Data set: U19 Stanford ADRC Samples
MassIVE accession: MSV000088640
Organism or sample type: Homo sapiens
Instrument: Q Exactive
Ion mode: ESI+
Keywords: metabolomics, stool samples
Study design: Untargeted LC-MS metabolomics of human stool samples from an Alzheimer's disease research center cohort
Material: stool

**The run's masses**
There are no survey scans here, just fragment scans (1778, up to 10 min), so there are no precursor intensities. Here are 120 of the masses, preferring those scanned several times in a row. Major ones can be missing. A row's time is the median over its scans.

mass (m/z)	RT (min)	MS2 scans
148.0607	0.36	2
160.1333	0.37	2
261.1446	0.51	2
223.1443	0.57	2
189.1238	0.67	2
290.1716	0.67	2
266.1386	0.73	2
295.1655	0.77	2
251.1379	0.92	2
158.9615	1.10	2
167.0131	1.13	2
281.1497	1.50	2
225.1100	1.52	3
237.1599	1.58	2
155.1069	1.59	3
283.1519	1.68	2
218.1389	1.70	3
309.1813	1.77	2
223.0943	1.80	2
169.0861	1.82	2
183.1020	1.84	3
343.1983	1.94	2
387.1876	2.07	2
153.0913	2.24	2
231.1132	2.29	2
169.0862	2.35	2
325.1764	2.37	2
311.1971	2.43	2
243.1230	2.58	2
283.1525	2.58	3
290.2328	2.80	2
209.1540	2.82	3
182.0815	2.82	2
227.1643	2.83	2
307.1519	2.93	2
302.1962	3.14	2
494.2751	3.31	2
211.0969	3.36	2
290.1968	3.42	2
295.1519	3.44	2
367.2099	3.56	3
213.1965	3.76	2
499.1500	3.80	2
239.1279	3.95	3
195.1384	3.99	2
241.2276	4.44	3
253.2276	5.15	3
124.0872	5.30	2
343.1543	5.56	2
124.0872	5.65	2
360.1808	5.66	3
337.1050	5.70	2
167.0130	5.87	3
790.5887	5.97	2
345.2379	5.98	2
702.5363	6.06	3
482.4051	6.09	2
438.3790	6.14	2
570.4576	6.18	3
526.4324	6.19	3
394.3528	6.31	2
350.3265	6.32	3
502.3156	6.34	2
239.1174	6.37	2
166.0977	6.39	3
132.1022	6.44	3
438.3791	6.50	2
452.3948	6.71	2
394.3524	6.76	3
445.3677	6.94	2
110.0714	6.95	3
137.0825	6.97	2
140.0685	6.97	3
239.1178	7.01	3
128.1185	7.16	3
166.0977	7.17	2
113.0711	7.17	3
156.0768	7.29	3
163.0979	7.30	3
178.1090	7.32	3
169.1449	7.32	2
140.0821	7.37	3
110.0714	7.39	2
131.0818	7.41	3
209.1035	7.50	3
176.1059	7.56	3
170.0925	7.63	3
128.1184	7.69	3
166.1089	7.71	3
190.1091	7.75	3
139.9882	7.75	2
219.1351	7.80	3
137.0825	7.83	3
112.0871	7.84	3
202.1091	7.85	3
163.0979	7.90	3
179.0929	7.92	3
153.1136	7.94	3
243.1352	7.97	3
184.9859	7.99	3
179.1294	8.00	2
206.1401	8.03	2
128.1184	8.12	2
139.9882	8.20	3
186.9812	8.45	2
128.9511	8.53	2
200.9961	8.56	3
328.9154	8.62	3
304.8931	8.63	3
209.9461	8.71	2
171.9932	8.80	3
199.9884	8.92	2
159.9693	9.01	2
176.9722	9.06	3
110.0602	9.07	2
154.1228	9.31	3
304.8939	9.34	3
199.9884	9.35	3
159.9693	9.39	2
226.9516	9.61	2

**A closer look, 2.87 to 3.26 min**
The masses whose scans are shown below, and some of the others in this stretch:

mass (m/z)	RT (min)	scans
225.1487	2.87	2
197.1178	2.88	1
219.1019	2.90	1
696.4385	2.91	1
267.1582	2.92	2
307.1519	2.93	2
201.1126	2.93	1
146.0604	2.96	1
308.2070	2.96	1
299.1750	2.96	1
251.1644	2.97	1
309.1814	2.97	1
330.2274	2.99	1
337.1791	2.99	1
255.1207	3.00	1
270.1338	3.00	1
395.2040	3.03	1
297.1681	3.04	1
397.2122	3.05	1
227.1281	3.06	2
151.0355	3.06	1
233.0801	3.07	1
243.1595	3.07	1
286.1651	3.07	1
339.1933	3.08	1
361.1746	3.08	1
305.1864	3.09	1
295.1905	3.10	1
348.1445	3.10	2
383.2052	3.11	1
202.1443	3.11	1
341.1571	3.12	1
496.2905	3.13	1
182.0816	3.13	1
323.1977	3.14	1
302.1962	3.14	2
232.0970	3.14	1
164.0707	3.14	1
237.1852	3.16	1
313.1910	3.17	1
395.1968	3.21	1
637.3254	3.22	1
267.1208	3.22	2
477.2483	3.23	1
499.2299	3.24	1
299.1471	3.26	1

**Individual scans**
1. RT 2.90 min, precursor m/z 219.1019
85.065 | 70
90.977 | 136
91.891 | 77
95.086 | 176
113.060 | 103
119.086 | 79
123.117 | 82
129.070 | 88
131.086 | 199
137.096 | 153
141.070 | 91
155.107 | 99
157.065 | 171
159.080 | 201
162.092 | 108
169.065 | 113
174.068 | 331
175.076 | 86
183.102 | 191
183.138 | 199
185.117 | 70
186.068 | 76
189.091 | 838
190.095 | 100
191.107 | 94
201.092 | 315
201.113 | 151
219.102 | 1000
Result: Ion formula C13H15O3+; adduct and structure open. (p = 1.00).
Fragment ions: m/z 219.102 precursor; m/z 201.092 C13H13O2+; m/z 191.107 C12H15O2+; m/z 189.091 C12H13O2+; m/z 175.076 C11H11O2+; m/z 174.068 C11H10O2+•; m/z 169.065 C12H9O+; m/z 159.080 C11H11O+; m/z 157.065 C11H9O+; m/z 141.070 C11H9+; m/z 137.096 C9H13O+; m/z 131.086 C10H11+; m/z 129.070 C10H9+; m/z 119.086 C9H11+; m/z 113.060 C6H9O2+; m/z 95.086 C7H11+; m/z 85.065 C5H9O+

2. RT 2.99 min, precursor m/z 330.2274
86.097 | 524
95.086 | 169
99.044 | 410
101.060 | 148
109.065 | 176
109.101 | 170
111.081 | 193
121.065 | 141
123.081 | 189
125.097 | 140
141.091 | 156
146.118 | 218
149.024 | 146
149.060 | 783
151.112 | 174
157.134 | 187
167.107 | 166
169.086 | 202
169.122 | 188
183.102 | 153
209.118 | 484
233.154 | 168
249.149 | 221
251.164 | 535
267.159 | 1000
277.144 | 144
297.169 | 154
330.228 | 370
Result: Ion formula probably C17H32NO5+. (p = 0.87).
Fragment ions: m/z 330.228 precursor; m/z 267.159 C15H23O4+; m/z 251.164 C15H23O3+; m/z 249.149 C15H21O3+; m/z 233.154 C15H21O2+; m/z 183.102 C10H15O3+; m/z 169.122 C10H17O2+; m/z 169.086 C9H13O3+; m/z 167.107 C10H15O2+; m/z 151.112 C10H15O+; m/z 149.060 C9H9O2+; m/z 149.024 C8H5O3+; m/z 146.118 C7H16NO2+; m/z 141.091 C8H13O2+; m/z 125.097 C8H13O+; m/z 123.081 C8H11O+; m/z 121.065 C8H9O+; m/z 111.081 C7H11O+; m/z 109.101 C8H13+; m/z 109.065 C7H9O+; m/z 101.060 C5H9O2+; m/z 99.044 C5H7O2+; m/z 95.086 C7H11+; m/z 86.097 C5H12N+
Chance of each structure for C17H28O5 [M+NH4]+: 0.10 Arteether, CCOC1OC2OC3(C)CCC4C(C)CCC(C1C)C24OO3; 0.90 other

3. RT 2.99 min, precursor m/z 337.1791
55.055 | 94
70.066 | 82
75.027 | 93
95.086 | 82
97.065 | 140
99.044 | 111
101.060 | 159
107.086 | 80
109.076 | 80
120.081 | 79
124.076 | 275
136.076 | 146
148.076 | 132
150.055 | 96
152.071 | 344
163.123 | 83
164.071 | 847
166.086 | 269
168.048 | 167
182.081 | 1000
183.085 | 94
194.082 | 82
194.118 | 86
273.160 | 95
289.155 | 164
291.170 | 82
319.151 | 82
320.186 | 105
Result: Candidate ion formulas, none certain: C14H29N2O5S+ 0.83. If right, neutral C14H28N2O5S, [M+H]+. Assuming C14H29N2O5S+: peaks explained: 194.118 C11H16NO2+, 182.081 C9H12NO3+, 168.048 C8H10NOS+, 166.086 C9H12NO2+, 164.071 C9H10NO2+, 163.123 C10H15N2+, 152.071 C8H10NO2+, 150.055 C8H8NO2+, 148.076 C9H10NO+, 136.076 C8H10NO+, 124.076 C7H10NO+, 120.081 C8H10N+, 109.076 C6H9N2+, 107.086 C8H11+, 101.060 C5H9O2+, 99.044 C5H7O2+, 97.065 C6H9O+, 95.086 C7H11+, 75.027 C3H7S+, 70.066 C4H8N+, 55.055 C4H7+. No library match.

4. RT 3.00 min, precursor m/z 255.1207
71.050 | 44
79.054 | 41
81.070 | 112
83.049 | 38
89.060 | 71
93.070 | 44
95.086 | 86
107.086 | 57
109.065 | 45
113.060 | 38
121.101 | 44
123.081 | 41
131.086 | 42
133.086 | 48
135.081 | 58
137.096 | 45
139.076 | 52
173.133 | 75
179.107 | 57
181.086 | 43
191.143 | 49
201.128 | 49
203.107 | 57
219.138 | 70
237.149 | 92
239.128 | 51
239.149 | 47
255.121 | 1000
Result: C11H20NaO5+; most likely C11H20O5 as [M+Na]+. No structure assigned. (p = 0.72).
Fragment ions: m/z 255.121 precursor; m/z 181.086 C10H13O3+; m/z 179.107 C11H15O2+; m/z 139.076 C8H11O2+; m/z 137.096 C9H13O+; m/z 135.081 C9H11O+; m/z 133.086 C6H13O3+; m/z 131.086 C10H11+; m/z 123.081 C8H11O+; m/z 121.101 C9H13+; m/z 113.060 C6H9O2+; m/z 109.065 C7H9O+; m/z 107.086 C8H11+; m/z 95.086 C7H11+; m/z 93.070 C7H9+; m/z 89.060 C4H9O2+; m/z 83.049 C5H7O+; m/z 81.070 C6H9+; m/z 79.054 C6H7+; m/z 71.050 C4H7O+

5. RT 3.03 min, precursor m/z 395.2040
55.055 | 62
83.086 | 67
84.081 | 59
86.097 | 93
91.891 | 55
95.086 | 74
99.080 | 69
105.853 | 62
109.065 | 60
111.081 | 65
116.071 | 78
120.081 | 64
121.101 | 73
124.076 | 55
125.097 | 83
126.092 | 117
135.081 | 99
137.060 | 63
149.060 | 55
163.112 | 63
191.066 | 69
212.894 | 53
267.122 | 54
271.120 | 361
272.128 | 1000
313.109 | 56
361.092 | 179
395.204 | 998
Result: Small ions: 137.060 C8H9O2+, 135.081 C9H11O+, 126.092 C7H12NO+, 125.097 C8H13O+, 124.076 C7H10NO+, 121.101 C9H13+, 120.081 C8H10N+, 116.071 C5H10NO2+, 111.081 C7H11O+, 109.065 C7H9O+, 99.080 C6H11O+, 95.086 C7H11+, 86.097 C5H12N+, 84.081 C5H10N+, 83.086 C6H11+, 55.055 C4H7+. No formula scored well. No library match.

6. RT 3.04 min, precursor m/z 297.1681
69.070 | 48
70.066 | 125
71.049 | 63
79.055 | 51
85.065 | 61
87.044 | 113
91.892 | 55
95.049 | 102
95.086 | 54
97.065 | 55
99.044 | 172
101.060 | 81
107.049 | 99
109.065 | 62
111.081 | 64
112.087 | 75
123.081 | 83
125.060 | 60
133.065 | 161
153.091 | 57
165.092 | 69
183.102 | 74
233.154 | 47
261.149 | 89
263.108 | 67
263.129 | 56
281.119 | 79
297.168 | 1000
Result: Small ions: 125.060 C7H9O2+, 123.081 C8H11O+, 112.087 C5H10N3+, 111.081 C7H11O+, 109.065 C7H9O+, 107.049 C7H7O+, 101.060 C5H9O2+, 99.044 C5H7O2+, 97.065 C6H9O+, 95.086 C7H11+, 95.049 C6H7O+, 87.044 C4H7O2+, 85.065 C5H9O+, 79.055 C6H7+, 71.049 C4H7O+, 70.066 C4H8N+, 69.070 C5H9+. Often a marker: 70.066 (proline immonium); isomers are possible. Candidate ion formulas, none certain: C12H21N6O3+ 0.42. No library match.

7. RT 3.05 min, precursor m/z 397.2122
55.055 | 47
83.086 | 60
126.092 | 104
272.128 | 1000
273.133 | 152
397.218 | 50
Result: Ion formula probably C23H29N2O4+. (p = 0.67).
Fragment ions: m/z 272.128 C16H18NO3+; m/z 126.092 C7H12NO+; m/z 83.086 C6H11+; m/z 55.055 C4H7+

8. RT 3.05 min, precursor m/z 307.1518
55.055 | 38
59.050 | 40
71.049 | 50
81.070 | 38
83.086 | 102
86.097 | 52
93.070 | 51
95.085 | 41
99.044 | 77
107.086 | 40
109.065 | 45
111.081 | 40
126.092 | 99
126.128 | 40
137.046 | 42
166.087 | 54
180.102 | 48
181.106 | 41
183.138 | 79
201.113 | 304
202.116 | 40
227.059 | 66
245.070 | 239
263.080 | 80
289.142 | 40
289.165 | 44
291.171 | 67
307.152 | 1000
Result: Losses from the precursor: H2O to 289.142. Small ions: 137.046 C5H5N4O+, 126.128 C8H16N+, 126.092 C7H12NO+, 111.081 C7H11O+, 109.065 C7H9O+, 107.086 C8H11+, 99.044 C5H7O2+, 95.085 C7H11+, 93.070 C7H9+, 86.097 C5H12N+, 83.086 C6H11+, 81.070 C6H9+, 71.049 C4H7O+, 59.050 C3H7O+, 55.055 C4H7+. Often a marker: 86.097 (leucine or isoleucine immonium); isomers are possible. No formula scored well. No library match.

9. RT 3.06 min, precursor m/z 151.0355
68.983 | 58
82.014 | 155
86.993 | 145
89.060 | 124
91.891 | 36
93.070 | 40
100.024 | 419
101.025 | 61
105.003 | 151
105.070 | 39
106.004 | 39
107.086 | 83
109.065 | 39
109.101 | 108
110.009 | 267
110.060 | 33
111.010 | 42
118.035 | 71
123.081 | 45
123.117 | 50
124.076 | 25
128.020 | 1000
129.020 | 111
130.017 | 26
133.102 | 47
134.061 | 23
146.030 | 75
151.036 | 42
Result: Reads as magnesium adduct ion (MgC5H7N2O2+). (p = 0.79)

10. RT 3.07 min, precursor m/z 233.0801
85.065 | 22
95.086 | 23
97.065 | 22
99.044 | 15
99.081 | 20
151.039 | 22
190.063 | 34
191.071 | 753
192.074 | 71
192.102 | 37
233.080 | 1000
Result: Losses from the precursor: C2H2O to 191.071. Candidate ion formulas, none certain: C13H13O4+ 0.26. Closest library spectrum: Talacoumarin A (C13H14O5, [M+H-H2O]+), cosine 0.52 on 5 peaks; too weak to name it.

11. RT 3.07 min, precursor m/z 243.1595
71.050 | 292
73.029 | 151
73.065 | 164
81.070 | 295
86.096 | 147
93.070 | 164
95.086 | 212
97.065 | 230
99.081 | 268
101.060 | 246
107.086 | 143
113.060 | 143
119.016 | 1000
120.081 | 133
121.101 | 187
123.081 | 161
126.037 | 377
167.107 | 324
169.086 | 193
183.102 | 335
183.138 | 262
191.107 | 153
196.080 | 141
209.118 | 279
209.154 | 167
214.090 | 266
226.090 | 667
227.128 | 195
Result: Losses from the precursor: C2H4O2 to 183.138. Small ions: 123.081 C8H11O+, 121.101 C9H13+, 120.081 C8H10N+, 113.060 C6H9O2+, 107.086 C8H11+, 101.060 C5H9O2+, 99.081 C6H11O+, 97.065 C6H9O+, 95.086 C7H11+, 93.070 C7H9+, 86.096 C5H12N+, 81.070 C6H9+, 73.065 C4H9O+, 73.029 C3H5O2+, 71.050 C4H7O+. No formula scored well. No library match.

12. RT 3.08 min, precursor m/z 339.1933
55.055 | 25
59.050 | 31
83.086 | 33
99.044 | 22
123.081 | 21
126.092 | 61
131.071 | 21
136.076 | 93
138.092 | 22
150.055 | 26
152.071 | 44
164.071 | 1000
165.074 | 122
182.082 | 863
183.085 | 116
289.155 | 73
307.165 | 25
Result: Small ions: 136.076 C8H10NO+, 126.092 C7H12NO+. No formula scored well. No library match.

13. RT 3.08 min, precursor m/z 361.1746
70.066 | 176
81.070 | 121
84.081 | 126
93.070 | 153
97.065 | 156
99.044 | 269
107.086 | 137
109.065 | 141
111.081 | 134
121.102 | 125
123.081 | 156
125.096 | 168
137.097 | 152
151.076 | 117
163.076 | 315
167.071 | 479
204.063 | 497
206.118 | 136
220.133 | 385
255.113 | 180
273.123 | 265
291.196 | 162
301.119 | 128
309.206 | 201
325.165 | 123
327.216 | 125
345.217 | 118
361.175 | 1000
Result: Small ions: 137.097 C9H13O+, 125.096 C8H13O+, 123.081 C8H11O+, 121.102 C9H13+, 111.081 C7H11O+, 109.065 C7H9O+, 107.086 C8H11+, 99.044 C5H7O2+, 97.065 C6H9O+, 93.070 C7H9+, 84.081 C5H10N+, 81.070 C6H9+, 70.066 C4H8N+. Often a marker: 84.081 (lysine or pipecolate immonium), 70.066 (proline immonium); isomers are possible. No formula scored well. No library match.

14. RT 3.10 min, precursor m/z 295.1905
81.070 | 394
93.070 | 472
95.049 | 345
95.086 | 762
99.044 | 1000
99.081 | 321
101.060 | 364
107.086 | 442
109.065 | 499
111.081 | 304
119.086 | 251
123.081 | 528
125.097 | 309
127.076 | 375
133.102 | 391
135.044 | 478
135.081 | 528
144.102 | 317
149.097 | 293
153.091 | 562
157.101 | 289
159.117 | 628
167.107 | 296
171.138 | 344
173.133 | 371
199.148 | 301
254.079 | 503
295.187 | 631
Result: C17H27O4+; most likely C17H26O4 as [M+H]+. No structure assigned. (p = 0.77).
Fragment ions: m/z 199.148 C15H19+; m/z 173.133 C13H17+; m/z 171.138 C10H19O2+; m/z 167.107 C10H15O2+; m/z 159.117 C12H15+; m/z 157.101 C12H13+; m/z 153.091 C9H13O2+; m/z 149.097 C10H13O+; m/z 135.081 C9H11O+; m/z 135.044 C8H7O2+; m/z 133.102 C10H13+; m/z 127.076 C7H11O2+; m/z 125.097 C8H13O+; m/z 123.081 C8H11O+; m/z 119.086 C9H11+; m/z 111.081 C7H11O+; m/z 109.065 C7H9O+; m/z 107.086 C8H11+; m/z 101.060 C5H9O2+; m/z 99.081 C6H11O+; m/z 99.044 C5H7O2+; m/z 95.086 C7H11+; m/z 95.049 C6H7O+; m/z 93.070 C7H9+; m/z 81.070 C6H9+

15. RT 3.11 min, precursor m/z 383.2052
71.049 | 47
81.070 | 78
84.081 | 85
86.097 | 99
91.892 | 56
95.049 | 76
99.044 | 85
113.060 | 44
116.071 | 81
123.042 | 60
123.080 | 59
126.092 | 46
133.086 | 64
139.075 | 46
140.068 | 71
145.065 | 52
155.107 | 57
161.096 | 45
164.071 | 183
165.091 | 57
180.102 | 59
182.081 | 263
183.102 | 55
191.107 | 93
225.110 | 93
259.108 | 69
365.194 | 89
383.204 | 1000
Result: Losses from the precursor: H2O to 365.194. Small ions: 155.107 C9H15O2+, 133.086 C6H13O3+, 126.092 C7H12NO+, 123.080 C8H11O+, 116.071 C5H10NO2+, 113.060 C6H9O2+, 99.044 C5H7O2+, 95.049 C6H7O+, 86.097 C5H12N+, 84.081 C5H10N+, 81.070 C6H9+, 71.049 C4H7O+. Often a marker: 133.086 (polyethylene glycol unit), 86.097 (leucine or isoleucine immonium), 84.081 (lysine or pipecolate immonium); isomers are possible. No formula scored well. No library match.

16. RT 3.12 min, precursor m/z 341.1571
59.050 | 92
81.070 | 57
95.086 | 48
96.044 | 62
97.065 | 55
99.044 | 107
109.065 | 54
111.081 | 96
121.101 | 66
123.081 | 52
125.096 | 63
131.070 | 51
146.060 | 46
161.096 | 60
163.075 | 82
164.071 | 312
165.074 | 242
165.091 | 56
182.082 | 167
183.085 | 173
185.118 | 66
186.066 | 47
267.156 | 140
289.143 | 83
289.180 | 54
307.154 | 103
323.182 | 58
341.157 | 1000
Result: Losses from the precursor: C2H2O3 to 267.156. Small ions: 131.070 C6H11O3+, 125.096 C8H13O+, 123.081 C8H11O+, 121.101 C9H13+, 111.081 C7H11O+, 109.065 C7H9O+, 99.044 C5H7O2+, 97.065 C6H9O+, 96.044 C5H6NO+, 95.086 C7H11+, 81.070 C6H9+, 59.050 C3H7O+. No formula scored well. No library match.

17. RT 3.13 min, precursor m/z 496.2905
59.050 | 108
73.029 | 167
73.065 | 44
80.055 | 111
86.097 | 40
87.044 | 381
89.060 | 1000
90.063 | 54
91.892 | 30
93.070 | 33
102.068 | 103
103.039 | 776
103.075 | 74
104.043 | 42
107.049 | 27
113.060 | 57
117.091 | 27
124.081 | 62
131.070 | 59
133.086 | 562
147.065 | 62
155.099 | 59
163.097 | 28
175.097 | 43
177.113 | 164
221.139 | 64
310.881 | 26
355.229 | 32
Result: Ion formula probably C26H42NO8+. (p = 0.59).
Fragment ions: m/z 221.139 C10H21O5+; m/z 177.113 C8H17O4+; m/z 175.097 C8H15O4+; m/z 147.065 C6H11O4+; m/z 133.086 C6H13O3+; m/z 131.070 C6H11O3+; m/z 113.060 C6H9O2+; m/z 103.075 C5H11O2+; m/z 103.039 C4H7O3+; m/z 89.060 C4H9O2+; m/z 87.044 C4H7O2+; m/z 73.065 C4H9O+; m/z 73.029 C3H5O2+; m/z 59.050 C3H7O+

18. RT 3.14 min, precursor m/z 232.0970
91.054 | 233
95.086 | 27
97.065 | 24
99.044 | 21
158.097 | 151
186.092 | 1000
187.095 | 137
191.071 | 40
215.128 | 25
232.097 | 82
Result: C13H14NO3+; most likely C13H13NO3 as [M+H]+. No structure assigned. (p = 0.87).
Fragment ions: m/z 232.097 precursor; m/z 186.092 C12H12NO+; m/z 158.097 C11H12N+; m/z 91.054 C7H7+

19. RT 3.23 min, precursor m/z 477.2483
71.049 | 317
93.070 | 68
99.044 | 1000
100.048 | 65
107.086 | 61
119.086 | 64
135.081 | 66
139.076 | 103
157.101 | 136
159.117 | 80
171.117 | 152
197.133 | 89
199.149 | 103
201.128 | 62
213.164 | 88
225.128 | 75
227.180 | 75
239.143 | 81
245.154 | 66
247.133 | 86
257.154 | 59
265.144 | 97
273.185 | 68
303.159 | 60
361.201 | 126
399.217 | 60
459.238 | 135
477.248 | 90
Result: Ion formula C26H37O8+; adduct and structure open. (p = 0.99).
Fragment ions: m/z 477.248 precursor; m/z 459.238 C26H35O7+; m/z 399.217 C24H31O5+; m/z 361.201 C21H29O5+; m/z 303.159 C18H23O4+; m/z 273.185 C18H25O2+; m/z 265.144 C15H21O4+; m/z 257.154 C17H21O2+; m/z 247.133 C15H19O3+; m/z 245.154 C16H21O2+; m/z 239.143 C17H19O+; m/z 227.180 C17H23+; m/z 225.128 C16H17O+; m/z 213.164 C16H21+; m/z 201.128 C14H17O+; m/z 199.149 C15H19+; m/z 197.133 C15H17+; m/z 171.117 C13H15+; m/z 159.117 C12H15+; m/z 157.101 C12H13+; m/z 139.076 C8H11O2+; m/z 135.081 C9H11O+; m/z 119.086 C9H11+; m/z 107.086 C8H11+; m/z 99.044 C5H7O2+; m/z 93.070 C7H9+; m/z 71.049 C4H7O+

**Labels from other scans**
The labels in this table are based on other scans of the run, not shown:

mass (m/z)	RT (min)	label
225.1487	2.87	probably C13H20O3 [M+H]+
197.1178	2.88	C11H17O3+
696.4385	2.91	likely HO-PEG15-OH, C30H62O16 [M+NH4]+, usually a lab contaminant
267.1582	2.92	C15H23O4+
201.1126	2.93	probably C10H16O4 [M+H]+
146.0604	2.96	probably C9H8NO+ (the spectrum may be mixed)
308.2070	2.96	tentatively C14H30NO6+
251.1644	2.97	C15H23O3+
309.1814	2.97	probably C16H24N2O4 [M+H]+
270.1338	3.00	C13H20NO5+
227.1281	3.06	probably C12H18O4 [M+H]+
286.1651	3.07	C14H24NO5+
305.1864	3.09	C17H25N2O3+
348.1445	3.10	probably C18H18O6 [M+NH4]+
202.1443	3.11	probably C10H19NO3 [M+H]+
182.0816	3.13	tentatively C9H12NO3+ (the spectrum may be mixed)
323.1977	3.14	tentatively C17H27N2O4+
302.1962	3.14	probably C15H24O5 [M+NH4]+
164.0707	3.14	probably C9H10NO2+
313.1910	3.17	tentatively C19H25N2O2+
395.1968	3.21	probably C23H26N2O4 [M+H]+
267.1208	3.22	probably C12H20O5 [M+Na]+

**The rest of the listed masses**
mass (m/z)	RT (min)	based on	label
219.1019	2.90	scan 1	C13H15O3+
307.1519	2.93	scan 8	not assigned
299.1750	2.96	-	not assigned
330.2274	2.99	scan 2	tentatively C17H32NO5+
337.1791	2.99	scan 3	not assigned
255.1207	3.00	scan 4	probably C11H20O5 [M+Na]+
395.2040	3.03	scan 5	not assigned
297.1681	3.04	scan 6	not assigned
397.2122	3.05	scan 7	tentatively C23H29N2O4+
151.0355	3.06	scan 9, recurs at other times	probably a magnesium adduct ion (perhaps background, or a peak's tail)
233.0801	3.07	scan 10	not assigned
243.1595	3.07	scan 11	not assigned
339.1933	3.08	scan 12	not assigned
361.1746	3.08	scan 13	not assigned
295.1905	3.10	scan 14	probably C17H26O4 [M+H]+
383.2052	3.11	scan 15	not assigned
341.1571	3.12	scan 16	not assigned
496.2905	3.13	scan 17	tentatively C26H42NO8+
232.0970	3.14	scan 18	probably C13H13NO3 [M+H]+
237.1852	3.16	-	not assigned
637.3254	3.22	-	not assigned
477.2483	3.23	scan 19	C26H37O8+
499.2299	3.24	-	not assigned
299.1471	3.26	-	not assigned